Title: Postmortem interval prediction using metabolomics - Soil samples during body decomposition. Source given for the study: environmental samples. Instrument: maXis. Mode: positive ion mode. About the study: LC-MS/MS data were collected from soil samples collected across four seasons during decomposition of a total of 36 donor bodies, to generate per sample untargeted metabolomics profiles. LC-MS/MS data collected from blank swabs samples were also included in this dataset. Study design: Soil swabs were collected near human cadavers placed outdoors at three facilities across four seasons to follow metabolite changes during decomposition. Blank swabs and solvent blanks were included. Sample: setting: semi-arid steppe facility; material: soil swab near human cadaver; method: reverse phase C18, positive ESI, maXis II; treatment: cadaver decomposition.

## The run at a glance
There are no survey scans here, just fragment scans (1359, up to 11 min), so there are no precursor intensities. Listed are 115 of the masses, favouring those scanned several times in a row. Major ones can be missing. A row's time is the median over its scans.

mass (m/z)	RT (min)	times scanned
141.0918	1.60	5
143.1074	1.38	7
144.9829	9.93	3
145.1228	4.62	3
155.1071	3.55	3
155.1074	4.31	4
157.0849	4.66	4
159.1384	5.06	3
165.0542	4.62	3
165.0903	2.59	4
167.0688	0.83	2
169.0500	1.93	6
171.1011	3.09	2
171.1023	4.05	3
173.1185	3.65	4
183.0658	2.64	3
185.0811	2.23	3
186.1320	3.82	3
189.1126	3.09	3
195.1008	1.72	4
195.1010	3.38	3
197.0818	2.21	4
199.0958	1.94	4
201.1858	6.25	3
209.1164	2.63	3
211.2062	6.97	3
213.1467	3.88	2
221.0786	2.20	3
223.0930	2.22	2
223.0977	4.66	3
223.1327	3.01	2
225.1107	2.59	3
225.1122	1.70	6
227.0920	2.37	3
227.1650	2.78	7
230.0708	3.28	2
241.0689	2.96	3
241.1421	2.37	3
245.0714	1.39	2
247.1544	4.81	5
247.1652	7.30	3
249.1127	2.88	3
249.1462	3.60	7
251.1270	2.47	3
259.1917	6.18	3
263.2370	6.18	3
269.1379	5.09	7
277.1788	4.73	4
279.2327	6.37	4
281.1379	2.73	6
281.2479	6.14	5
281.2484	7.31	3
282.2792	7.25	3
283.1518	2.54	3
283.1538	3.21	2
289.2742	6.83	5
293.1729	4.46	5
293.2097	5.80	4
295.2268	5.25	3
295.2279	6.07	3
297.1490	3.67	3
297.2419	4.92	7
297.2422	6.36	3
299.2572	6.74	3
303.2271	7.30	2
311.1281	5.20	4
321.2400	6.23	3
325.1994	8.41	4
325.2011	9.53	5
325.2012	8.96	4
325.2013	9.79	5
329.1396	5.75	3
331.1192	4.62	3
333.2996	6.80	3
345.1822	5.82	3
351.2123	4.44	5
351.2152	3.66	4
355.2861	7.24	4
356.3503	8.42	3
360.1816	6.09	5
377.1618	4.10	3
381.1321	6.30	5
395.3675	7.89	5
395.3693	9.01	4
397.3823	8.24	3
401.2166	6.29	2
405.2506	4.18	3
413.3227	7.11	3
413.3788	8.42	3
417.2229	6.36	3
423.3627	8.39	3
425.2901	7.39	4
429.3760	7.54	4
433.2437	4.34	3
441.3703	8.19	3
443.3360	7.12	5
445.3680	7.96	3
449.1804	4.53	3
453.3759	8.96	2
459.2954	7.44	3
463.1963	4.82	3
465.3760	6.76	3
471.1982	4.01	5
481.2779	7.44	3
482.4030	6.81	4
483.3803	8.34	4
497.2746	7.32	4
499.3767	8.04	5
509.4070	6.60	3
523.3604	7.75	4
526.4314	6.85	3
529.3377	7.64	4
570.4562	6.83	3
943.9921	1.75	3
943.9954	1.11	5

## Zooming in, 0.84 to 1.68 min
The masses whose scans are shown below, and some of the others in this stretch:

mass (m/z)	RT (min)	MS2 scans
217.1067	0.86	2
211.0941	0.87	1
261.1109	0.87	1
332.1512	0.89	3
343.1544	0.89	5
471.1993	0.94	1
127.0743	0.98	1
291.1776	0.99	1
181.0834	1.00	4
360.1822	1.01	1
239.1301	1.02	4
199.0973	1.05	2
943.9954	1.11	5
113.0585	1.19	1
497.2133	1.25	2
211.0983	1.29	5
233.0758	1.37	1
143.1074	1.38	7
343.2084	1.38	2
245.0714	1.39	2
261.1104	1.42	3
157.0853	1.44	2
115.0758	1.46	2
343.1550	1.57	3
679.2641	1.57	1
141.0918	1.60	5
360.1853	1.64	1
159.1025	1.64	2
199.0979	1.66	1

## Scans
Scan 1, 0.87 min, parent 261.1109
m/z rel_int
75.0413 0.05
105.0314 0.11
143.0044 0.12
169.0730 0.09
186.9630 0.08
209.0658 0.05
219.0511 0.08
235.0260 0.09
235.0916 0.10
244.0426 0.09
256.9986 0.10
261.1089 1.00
The ion is C13H18NaO4+. This ion alone may not settle the call.

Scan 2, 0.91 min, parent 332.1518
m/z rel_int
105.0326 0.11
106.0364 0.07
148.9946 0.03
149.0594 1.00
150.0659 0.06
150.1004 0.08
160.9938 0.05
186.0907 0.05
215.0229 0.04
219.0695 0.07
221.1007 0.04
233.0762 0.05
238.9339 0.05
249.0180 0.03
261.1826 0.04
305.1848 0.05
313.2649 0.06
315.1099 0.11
The ion is C18H22NO5+. This scan alone may not settle the call. (p = 0.94).
Assigned peaks:
  m/z 186.0907 C12H12NO+
  m/z 149.0594 C9H9O2+
  m/z 105.0326 C7H5O+

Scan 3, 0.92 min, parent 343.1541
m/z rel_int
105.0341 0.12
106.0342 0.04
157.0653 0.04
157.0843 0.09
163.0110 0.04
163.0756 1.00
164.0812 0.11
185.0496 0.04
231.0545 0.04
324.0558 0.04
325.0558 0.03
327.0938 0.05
Likely Di(propylene glycol) dibenzoate, CC(COCC(C)OC(=O)c1ccccc1)OC(=O)c1ccccc1 (C20H22O5, [M+H]+). This scan alone may not settle the call. (p = 0.76).
Assigned peaks:
  m/z 163.0756 C10H11O2+ from *CC(C)OC(=O)c1ccccc1
  m/z 157.0843 C8H13O3+
  m/z 105.0341 C7H5O+ benzoyl
Candidates for C20H22O5 [M+H]+, with the chance of each:
  Di(propylene glycol) dibenzoate, CC(COCC(C)OC(=O)c1ccccc1)OC(=O)c1ccccc1 (76%)
  2-(2-benzoyloxypropoxy)propyl benzoate, CC(COC(=O)c1ccccc1)OCC(C)OC(=O)c1ccccc1 (5%)
  none of these (19%)

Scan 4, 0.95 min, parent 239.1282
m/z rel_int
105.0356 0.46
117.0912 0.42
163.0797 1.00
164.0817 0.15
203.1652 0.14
The ion is C13H19O4+. This scan alone may not settle the call. Much of the strong signal is not assigned to this ion.

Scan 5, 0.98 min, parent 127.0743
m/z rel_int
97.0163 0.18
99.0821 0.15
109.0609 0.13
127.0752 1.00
Best ion formula, uncertain: C7H11O2+.

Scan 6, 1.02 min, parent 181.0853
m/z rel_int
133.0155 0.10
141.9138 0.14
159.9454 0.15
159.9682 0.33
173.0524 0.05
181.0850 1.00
Best ion formula, uncertain: C10H13O3+.

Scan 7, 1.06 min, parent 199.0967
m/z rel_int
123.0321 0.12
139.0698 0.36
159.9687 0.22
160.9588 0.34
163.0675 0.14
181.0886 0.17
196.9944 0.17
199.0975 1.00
Best ion formula, uncertain: C10H15O4+. This ion alone may not settle the call.

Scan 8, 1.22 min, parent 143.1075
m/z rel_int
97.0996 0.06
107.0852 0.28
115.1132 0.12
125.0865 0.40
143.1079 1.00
Likely formula C8H14O2 ([M+H]+, ion C8H15O2+). (p = 0.83).
Assigned peaks:
  m/z 143.1079 C8H15O2+ precursor
  m/z 115.1132 C7H15O+ (CO lost)
  m/z 107.0852 C8H11+ (2 H2O lost)
  m/z 97.0996 C7H13+ (CH2O2 lost)
Candidates for C8H14O2 [M+H]+, with the chance of each:
  gamma-Octanolactone, CCCCC1CCC(=O)O1 (31%)
  none of these (69%)

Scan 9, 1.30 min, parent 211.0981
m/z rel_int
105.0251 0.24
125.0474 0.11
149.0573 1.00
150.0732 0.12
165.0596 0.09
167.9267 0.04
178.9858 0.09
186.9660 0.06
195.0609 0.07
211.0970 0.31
Best ion formula, uncertain: C11H15O4+. This scan alone may not settle the call. Much of the strong signal is not assigned to this ion.

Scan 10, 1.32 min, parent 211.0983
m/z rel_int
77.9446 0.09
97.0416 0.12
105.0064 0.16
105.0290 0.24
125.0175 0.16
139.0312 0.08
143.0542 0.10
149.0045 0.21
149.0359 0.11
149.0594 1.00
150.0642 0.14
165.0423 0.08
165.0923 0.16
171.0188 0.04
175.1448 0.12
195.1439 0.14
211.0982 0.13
The ion is C11H15O4+. This scan alone may not settle the call.

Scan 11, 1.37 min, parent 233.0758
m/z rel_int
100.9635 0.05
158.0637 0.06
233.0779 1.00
Best ion formula, uncertain: C11H14NaO4+. This ion alone may not settle the call.

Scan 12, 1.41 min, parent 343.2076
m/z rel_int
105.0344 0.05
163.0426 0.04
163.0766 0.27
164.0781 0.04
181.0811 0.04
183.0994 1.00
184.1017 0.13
Best ion formula, uncertain: C16H32NaO6+. This scan alone may not settle the call. (p = 0.86).
Assigned peaks:
  m/z 163.0766 C10H11O2+
  m/z 105.0344 C7H5O+

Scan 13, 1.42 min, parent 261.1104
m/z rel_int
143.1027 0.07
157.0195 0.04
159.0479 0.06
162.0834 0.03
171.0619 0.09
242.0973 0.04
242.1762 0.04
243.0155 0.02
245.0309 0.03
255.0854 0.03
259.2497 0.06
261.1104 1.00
The ion is C13H18NaO4+. This ion alone may not settle the call.

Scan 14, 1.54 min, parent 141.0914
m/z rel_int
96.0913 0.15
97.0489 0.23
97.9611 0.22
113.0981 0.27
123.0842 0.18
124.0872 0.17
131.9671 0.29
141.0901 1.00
The ion is C8H13O2+. This scan alone may not settle the call.

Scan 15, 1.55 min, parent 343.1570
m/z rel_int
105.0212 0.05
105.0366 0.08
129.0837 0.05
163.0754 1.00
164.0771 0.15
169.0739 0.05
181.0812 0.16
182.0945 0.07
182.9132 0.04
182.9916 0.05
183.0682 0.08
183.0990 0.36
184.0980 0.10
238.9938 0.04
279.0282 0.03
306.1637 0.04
[M+H]+ of C20H22O5; best candidate, uncertain: Di(propylene glycol) dibenzoate, CC(COCC(C)OC(=O)c1ccccc1)OC(=O)c1ccccc1. This scan alone may not settle the call. (p = 0.53).
Assigned peaks:
  m/z 163.0754 C10H11O2+
Candidates for C20H22O5 [M+H]+, with the chance of each:
  Di(propylene glycol) dibenzoate, CC(COCC(C)OC(=O)c1ccccc1)OC(=O)c1ccccc1 (53%)
  2-(2-benzoyloxypropoxy)propyl benzoate, CC(COC(=O)c1ccccc1)OCC(C)OC(=O)c1ccccc1 (9%)
  3-(3-benzoyloxypropoxy)propyl benzoate, O=C(OCCCOCCCOC(=O)c1ccccc1)c1ccccc1 (8%)
  2-(1-benzoyloxypropan-2-yloxy)propyl benzoate, CC(COC(=O)c1ccccc1)OC(C)COC(=O)c1ccccc1 (7%)
  none of these (23%)

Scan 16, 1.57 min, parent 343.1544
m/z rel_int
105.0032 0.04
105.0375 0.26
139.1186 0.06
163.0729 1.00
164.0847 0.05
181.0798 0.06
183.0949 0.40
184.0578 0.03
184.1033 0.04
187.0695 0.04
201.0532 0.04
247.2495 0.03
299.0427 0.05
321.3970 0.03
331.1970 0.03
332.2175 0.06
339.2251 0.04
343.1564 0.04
Best ion formula, uncertain: C20H23O5+. This scan alone may not settle the call. Much of the strong signal is not assigned to this ion.

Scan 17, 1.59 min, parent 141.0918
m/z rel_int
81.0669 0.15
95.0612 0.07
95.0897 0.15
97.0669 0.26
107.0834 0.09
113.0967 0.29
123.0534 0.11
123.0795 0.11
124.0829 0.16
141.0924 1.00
Best ion formula, uncertain: C8H13O2+.

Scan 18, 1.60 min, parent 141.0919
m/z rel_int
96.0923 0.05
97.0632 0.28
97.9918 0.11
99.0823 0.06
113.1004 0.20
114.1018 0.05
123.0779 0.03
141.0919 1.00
Best ion formula, uncertain: C8H13O2+. (p = 0.51).
Assigned peaks:
  m/z 141.0919 C8H13O2+ precursor
  m/z 99.0823 C6H11O+ (C2H2O lost)
  m/z 97.0632 C6H9O+ (C2H4O lost)

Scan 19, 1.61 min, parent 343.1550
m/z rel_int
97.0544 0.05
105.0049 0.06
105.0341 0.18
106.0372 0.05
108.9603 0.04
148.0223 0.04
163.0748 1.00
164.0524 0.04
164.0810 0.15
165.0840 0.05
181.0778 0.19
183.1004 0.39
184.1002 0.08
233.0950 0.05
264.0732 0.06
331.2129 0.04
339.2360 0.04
[M+H]+ of C20H22O5; a weak lead is Di(propylene glycol) dibenzoate, CC(COCC(C)OC(=O)c1ccccc1)OC(=O)c1ccccc1 or something close to it. (p = 0.60).
Assigned peaks:
  m/z 233.0950 C17H13O+
  m/z 183.1004 C10H15O3+
  m/z 163.0748 C10H11O2+
  m/z 105.0341 C7H5O+
Candidates for C20H22O5 [M+H]+, with the chance of each:
  Di(propylene glycol) dibenzoate, CC(COCC(C)OC(=O)c1ccccc1)OC(=O)c1ccccc1 (30%)
  2-(2-benzoyloxypropoxy)propyl benzoate, CC(COC(=O)c1ccccc1)OCC(C)OC(=O)c1ccccc1 (20%)
  3-(3-benzoyloxypropoxy)propyl benzoate, O=C(OCCCOCCCOC(=O)c1ccccc1)c1ccccc1 (10%)
  3-(2-benzoyloxypropoxy)propyl benzoate, CC(COCCCOC(=O)c1ccccc1)OC(=O)c1ccccc1 (4%)
  none of these (36%)

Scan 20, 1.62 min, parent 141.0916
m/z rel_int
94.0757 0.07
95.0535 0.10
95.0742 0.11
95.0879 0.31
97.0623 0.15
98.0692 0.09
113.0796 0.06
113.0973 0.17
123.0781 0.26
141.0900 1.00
The ion is C8H13O2+. This scan alone may not settle the call.

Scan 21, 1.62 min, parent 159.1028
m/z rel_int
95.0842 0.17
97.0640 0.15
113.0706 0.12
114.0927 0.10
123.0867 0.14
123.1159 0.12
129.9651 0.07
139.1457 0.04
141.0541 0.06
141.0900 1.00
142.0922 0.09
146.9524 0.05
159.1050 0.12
Likely formula C8H14O3 ([M+H]+, ion C8H15O3+). This scan alone may not settle the call. (p = 0.89).
Assigned peaks:
  m/z 141.0900 C8H13O2+ (H2O lost)
  m/z 97.0640 C6H9O+ (C2H6O2 lost)
  m/z 95.0842 C7H11+ (CH2O2 + H2O lost)

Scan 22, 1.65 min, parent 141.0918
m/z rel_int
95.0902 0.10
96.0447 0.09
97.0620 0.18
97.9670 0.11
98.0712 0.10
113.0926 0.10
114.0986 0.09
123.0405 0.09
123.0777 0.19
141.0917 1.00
The ion is C8H13O2+. This scan alone may not settle the call.

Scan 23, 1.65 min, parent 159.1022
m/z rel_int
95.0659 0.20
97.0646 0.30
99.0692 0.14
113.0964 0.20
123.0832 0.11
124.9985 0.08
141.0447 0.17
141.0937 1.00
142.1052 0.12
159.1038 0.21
The ion is C8H15O3+. This scan alone may not settle the call.

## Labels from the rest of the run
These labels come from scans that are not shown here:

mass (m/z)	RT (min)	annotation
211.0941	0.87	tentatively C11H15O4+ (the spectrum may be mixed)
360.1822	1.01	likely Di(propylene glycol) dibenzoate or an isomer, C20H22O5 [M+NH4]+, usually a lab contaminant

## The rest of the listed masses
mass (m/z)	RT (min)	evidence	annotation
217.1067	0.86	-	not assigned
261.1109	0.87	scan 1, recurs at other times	probably C13H18NaO4+ (perhaps background, or a peak's tail)
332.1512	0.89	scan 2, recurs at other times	probably C18H22NO5+ (perhaps background, or a peak's tail)
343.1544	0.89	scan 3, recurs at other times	likely Di(propylene glycol) dibenzoate, C20H22O5 [M+H]+, usually a lab contaminant (perhaps background, or a peak's tail)
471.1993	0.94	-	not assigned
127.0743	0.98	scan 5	tentatively C7H11O2+
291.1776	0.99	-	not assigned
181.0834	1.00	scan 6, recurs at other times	tentatively C10H13O3+ (perhaps background, or a peak's tail)
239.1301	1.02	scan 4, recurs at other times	probably C13H19O4+ (the spectrum may be mixed) (perhaps background, or a peak's tail)
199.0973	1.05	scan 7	tentatively C10H15O4+
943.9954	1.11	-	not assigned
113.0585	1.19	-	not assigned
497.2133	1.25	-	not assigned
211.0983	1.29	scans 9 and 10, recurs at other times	tentatively C11H15O4+ (the spectrum may be mixed) (perhaps background, or a peak's tail)
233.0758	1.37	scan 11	tentatively C11H14NaO4+
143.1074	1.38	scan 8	probably C8H14O2 [M+H]+
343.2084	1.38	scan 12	tentatively C16H32NaO6+
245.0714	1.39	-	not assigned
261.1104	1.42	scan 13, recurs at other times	probably C13H18NaO4+ (perhaps background, or a peak's tail)
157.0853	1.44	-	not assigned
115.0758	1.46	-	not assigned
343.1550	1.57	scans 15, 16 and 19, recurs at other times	tentatively Di(propylene glycol) dibenzoate, C20H22O5 [M+H]+, usually a lab contaminant (perhaps background, or a peak's tail)
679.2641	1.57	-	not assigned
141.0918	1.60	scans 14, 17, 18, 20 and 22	probably C8H13O2+
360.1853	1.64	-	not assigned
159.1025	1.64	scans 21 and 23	probably C8H14O3 [M+H]+
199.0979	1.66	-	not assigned